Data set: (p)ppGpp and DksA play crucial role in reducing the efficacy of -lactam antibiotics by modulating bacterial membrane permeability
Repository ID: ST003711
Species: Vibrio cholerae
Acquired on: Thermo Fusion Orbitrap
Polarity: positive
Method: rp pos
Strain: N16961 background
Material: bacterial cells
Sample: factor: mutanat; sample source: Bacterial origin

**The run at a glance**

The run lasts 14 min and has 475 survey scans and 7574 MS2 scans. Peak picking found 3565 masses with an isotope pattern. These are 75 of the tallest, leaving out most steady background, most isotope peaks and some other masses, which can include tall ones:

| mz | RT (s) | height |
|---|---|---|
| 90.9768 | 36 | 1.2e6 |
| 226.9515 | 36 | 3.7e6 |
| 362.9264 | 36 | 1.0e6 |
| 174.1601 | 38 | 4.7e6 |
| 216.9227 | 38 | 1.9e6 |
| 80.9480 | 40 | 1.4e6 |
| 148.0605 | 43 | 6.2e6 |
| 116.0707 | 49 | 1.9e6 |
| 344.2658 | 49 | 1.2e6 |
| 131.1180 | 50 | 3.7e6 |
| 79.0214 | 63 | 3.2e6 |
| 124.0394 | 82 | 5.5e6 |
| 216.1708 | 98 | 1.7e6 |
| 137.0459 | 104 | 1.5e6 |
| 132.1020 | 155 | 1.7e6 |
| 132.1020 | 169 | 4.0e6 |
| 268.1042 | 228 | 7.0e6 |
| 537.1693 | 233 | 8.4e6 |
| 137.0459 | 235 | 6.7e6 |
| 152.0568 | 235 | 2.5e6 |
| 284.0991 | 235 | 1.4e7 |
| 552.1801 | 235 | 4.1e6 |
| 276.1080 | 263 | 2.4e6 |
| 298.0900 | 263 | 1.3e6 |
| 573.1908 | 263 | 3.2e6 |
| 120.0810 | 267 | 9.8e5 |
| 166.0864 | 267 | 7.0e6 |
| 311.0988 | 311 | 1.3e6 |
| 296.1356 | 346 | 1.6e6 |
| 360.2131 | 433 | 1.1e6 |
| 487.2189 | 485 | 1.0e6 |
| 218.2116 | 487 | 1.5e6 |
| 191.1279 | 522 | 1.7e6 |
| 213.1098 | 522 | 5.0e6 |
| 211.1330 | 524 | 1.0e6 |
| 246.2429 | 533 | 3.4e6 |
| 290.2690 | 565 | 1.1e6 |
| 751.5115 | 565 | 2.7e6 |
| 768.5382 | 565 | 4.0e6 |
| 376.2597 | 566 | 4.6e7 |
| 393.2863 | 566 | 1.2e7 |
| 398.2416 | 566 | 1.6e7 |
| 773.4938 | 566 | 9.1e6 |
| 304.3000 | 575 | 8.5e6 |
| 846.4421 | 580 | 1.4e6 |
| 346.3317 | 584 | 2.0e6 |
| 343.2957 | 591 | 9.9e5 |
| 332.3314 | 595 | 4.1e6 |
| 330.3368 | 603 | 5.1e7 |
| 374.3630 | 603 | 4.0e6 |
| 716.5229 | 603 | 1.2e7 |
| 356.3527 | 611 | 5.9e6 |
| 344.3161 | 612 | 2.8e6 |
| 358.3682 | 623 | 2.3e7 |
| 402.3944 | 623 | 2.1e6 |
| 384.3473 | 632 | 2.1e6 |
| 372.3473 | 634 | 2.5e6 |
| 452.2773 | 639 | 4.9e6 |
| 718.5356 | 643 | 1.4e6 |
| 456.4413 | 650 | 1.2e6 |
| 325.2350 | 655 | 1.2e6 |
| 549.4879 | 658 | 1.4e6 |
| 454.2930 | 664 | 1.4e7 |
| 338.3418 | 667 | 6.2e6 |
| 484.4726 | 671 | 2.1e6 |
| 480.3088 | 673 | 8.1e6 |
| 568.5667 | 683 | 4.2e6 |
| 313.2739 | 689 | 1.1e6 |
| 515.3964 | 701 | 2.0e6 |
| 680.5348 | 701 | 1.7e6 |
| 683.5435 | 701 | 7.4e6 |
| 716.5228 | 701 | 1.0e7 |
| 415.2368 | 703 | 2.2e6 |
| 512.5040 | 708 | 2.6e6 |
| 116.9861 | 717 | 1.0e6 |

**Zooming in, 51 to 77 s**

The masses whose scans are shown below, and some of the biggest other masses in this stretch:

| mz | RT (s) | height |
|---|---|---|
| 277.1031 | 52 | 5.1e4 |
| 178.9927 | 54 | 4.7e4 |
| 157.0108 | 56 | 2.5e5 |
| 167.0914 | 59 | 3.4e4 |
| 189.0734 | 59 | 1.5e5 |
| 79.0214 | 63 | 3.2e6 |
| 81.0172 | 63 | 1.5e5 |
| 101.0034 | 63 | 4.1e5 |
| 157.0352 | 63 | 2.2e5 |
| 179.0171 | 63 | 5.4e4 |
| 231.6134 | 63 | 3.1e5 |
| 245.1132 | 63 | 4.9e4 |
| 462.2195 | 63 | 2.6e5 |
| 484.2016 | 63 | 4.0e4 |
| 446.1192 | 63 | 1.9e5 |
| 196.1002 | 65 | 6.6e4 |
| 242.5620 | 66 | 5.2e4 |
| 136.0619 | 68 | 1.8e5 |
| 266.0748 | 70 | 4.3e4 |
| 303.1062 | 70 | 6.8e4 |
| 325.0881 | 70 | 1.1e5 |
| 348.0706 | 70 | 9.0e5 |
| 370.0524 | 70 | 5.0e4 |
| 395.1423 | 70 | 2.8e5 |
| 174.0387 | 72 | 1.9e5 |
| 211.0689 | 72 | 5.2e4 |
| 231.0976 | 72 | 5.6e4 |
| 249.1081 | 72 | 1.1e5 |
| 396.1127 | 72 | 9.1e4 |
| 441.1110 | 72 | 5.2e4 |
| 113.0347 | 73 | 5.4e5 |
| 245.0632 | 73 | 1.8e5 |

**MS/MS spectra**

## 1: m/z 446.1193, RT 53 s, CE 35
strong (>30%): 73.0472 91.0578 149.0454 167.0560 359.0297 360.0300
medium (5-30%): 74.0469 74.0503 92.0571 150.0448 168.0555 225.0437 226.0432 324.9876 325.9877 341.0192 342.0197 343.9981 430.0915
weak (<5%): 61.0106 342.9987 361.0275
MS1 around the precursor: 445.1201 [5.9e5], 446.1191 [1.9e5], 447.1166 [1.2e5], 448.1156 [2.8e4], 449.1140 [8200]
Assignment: Reads as siloxane background ion. (p = 0.95)

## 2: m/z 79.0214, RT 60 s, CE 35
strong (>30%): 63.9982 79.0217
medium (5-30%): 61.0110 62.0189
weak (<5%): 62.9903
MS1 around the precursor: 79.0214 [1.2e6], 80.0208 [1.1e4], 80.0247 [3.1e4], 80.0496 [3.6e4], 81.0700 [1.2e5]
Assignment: [M+H]+ of C2H6OS; probably Dimethyl sulfoxide, C[S+](C)[O-] or a near isomer. (p = 0.87).
Possible structures for C2H6OS [M+H]+ (probability): Dimethyl sulfoxide, C[S+](C)[O-], p=0.45; not listed, p=0.55
Assigned peaks: 61.0110 = C2H5S+ (H2O lost); 62.9903 = CH3OS+ (CH4 lost); 79.0217 = precursor

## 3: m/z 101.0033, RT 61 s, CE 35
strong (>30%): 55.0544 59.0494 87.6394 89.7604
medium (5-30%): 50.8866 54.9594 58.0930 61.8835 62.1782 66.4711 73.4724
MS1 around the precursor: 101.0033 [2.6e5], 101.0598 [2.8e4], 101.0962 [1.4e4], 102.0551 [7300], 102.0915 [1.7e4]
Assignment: Appears at about the same time as scan 2, and together they fit one molecule, C2H6OS, as [M+H]+ there and [M+Na]+ here. That would make the ion C2H6NaOS+.

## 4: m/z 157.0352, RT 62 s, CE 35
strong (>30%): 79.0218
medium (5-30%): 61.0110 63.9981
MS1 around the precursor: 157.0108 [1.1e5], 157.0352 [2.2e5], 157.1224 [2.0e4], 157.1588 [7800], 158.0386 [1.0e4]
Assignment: Comes out with scan 2, and together they fit one molecule, C2H6OS, as [M+H]+ there and [2M+H]+ here. So this ion is probably C4H13O2S2+.
Assigned peaks: 61.0110 = C2H5S+; 79.0218 = C2H7OS+ (C2H6OS lost)

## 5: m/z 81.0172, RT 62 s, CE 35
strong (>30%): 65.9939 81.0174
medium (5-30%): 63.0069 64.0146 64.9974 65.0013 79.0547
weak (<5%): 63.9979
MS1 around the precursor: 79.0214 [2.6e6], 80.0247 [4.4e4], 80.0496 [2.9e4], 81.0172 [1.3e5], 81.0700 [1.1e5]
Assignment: Precursor loses H2O to 63.0069.

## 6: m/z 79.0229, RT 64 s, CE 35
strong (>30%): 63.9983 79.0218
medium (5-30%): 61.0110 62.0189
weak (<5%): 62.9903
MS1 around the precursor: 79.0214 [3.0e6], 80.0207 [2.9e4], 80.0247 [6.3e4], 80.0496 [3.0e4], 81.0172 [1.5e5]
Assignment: [M+H]+ of C2H6OS; a weak lead is Dimethyl sulfoxide, C[S+](C)[O-] or something close to it. (p = 0.53).
Possible structures for C2H6OS [M+H]+ (probability): Dimethyl sulfoxide, C[S+](C)[O-], p=0.18; 2-Mercaptoethanol, OCCS, p=0.04; not listed, p=0.78
Assigned peaks: 61.0110 = C2H5S+ (H2O lost); 62.9903 = CH3OS+ (CH4 lost); 79.0218 = precursor

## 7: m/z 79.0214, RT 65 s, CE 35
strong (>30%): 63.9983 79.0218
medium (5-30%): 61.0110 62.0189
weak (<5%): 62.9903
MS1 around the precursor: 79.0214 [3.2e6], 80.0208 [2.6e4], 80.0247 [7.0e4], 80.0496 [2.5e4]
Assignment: [M+H]+ of C2H6OS; probably Dimethyl sulfoxide, C[S+](C)[O-] or a near isomer. (p = 0.87).
Possible structures for C2H6OS [M+H]+ (probability): Dimethyl sulfoxide, C[S+](C)[O-], p=0.45; not listed, p=0.55
Assigned peaks: 61.0110 = C2H5S+ (H2O lost); 62.9903 = CH3OS+ (CH4 lost); 79.0218 = precursor

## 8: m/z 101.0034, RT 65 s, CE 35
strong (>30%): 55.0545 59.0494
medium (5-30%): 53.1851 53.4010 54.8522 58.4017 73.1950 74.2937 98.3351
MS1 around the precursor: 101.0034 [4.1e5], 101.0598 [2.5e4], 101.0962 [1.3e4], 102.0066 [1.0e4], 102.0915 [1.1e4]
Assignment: Appears at about the same time as scan 2, and together they fit one molecule, C2H6OS, as [M+H]+ there and [M+Na]+ here. The ion is then C2H6NaOS+.

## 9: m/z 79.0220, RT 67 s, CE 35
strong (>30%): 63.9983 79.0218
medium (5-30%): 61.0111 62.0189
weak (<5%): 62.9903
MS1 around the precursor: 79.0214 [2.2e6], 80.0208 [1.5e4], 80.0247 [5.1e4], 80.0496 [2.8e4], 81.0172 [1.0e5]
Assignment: Best ion formula, uncertain: C2H7OS+. (p = 0.90).
Possible structures for C2H6OS [M+H]+ (probability): Dimethyl sulfoxide, C[S+](C)[O-], p=0.20; 2-Mercaptoethanol, OCCS, p=0.04; not listed, p=0.76
Assigned peaks: 61.0111 = C2H5S+ (H2O lost); 62.9903 = CH3OS+ (CH4 lost); 79.0218 = precursor

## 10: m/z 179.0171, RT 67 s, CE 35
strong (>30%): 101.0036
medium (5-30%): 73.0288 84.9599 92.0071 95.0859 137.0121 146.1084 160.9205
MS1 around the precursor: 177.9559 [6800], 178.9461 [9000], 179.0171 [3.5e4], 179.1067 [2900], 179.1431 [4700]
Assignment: Appears at about the same time as scan 2, and together they fit one molecule, C2H6OS, as [M+H]+ there and [2M+Na]+ here. The ion is then C4H12NaO2S2+.
Assigned peaks: 73.0288 = C3H5O2+; 101.0036 = C2H6NaOS+ (C2H6OS lost)

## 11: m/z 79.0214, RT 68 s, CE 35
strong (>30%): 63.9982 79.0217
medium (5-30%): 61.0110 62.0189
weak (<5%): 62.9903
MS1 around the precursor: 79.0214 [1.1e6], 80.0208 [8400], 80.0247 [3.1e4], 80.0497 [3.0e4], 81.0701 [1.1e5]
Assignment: [M+H]+ of C2H6OS; probably Dimethyl sulfoxide, C[S+](C)[O-] or a near isomer. (p = 0.87).
Possible structures for C2H6OS [M+H]+ (probability): Dimethyl sulfoxide, C[S+](C)[O-], p=0.45; not listed, p=0.55
Assigned peaks: 61.0110 = C2H5S+ (H2O lost); 62.9903 = CH3OS+ (CH4 lost); 79.0217 = precursor

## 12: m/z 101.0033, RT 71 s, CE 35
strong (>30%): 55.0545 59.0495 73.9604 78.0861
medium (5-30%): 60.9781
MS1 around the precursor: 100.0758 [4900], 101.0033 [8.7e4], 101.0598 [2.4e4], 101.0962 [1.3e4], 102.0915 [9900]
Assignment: Appears at about the same time as scan 2, and the two masses fit one molecule, C2H6OS, as [M+H]+ there and [M+Na]+ here. So this ion is probably C2H6NaOS+.

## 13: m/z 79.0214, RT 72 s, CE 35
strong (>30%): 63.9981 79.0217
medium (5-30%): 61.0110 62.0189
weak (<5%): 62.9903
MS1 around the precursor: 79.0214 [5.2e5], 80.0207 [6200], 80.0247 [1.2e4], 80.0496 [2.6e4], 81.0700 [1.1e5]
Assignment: C2H6OS, seen as [M+H]+; assigned to Dimethyl sulfoxide, C[S+](C)[O-]. (p = 0.90).
Possible structures for C2H6OS [M+H]+ (probability): Dimethyl sulfoxide, C[S+](C)[O-], p=0.90; not listed, p=0.10
Assigned peaks: 61.0110 = C2H5S+ (H2O lost); 62.9903 = CH3OS+ (CH4 lost); 79.0217 = precursor

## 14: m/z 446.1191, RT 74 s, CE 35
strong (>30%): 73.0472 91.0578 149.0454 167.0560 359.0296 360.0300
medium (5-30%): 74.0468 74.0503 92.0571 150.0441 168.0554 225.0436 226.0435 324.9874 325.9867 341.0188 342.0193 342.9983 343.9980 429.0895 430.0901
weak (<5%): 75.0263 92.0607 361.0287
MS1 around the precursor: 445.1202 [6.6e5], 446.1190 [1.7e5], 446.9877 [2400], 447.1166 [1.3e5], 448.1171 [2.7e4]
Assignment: Reads as siloxane background ion. (p = 0.95)

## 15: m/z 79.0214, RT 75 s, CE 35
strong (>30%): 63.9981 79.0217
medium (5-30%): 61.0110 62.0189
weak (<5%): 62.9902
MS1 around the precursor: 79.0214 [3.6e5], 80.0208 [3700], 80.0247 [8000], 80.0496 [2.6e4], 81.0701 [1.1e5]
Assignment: C2H6OS, seen as [M+H]+; assigned to Dimethyl sulfoxide, C[S+](C)[O-]. (p = 0.90).
Possible structures for C2H6OS [M+H]+ (probability): Dimethyl sulfoxide, C[S+](C)[O-], p=0.90; not listed, p=0.10
Assigned peaks: 61.0110 = C2H5S+ (H2O lost); 79.0217 = precursor

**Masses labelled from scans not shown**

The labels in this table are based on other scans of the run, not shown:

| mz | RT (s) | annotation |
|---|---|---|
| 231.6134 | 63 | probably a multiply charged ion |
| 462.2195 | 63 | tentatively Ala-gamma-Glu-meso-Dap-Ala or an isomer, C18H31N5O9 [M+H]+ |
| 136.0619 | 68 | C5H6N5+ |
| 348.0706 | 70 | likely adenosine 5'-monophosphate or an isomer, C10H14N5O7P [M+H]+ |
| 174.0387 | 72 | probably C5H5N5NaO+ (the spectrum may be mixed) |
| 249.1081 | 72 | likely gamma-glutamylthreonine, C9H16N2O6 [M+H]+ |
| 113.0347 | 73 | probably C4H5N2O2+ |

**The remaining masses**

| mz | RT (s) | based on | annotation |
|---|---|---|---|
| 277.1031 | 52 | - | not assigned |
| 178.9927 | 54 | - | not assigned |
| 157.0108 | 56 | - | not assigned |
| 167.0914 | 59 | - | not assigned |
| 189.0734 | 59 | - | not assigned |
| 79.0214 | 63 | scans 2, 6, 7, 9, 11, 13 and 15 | likely Dimethyl sulfoxide or an isomer, C2H6OS [M+H]+, usually a lab contaminant |
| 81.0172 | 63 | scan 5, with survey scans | probably an isotope peak of 79.0214 |
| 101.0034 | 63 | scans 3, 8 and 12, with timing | probably [M+Na]+ of the molecule that gives 79.0214 (likely Dimethyl sulfoxide or an isomer), usually a lab contaminant |
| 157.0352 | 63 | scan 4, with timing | probably [2M+H]+ of the molecule that gives 79.0214 (likely Dimethyl sulfoxide or an isomer), usually a lab contaminant |
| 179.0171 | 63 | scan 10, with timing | probably [2M+Na]+ of the molecule that gives 79.0214 (likely Dimethyl sulfoxide or an isomer), usually a lab contaminant |
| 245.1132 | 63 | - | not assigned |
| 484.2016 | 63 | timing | probably [M+Na]+ of the molecule that gives 462.2195 (tentatively Ala-gamma-Glu-meso-Dap-Ala or an isomer) |
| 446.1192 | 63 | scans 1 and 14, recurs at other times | probably a siloxane background ion (perhaps background, or a peak's tail) |
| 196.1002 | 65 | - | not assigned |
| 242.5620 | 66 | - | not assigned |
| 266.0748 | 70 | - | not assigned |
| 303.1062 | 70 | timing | probably [2M+H]+ of the molecule that gives 174.0387 (C5H5N5O) |
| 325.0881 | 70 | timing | probably [2M+Na]+ of the molecule that gives 174.0387 (C5H5N5O) |
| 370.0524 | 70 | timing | probably [M+Na]+ of the molecule that gives 348.0706 (likely adenosine 5'-monophosphate or an isomer) |
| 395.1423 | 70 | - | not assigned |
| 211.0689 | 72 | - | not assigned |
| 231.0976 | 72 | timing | probably [M+H-H2O]+ of the molecule that gives 249.1081 (likely gamma-glutamylthreonine) |
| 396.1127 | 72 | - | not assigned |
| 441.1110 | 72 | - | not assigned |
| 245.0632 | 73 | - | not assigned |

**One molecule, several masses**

- At 63 s, 4 masses probably come from one molecule, likely Dimethyl sulfoxide or an isomer (C2H6OS), usually a lab contaminant: 79.0214 [M+H]+, 101.0034 [M+Na]+, 157.0352 [2M+H]+ and 179.0171 [2M+Na]+.
- At 63 s, 2 masses probably come from one molecule, tentatively Ala-gamma-Glu-meso-Dap-Ala or an isomer (C18H31N5O9): 462.2195 [M+H]+ and 484.2016 [M+Na]+.
- At 70 s, 2 masses probably come from one molecule, likely adenosine 5'-monophosphate or an isomer (C10H14N5O7P): 348.0706 [M+H]+ and 370.0524 [M+Na]+.
- At 72 s, 2 masses probably come from one molecule, likely gamma-glutamylthreonine (C9H16N2O6): 249.1081 [M+H]+ and 231.0976 [M+H-H2O]+.
- At 72 s, 3 masses probably come from one molecule, C5H5N5O: 174.0387 [M+Na]+, 303.1062 [2M+H]+ and 325.0881 [2M+Na]+.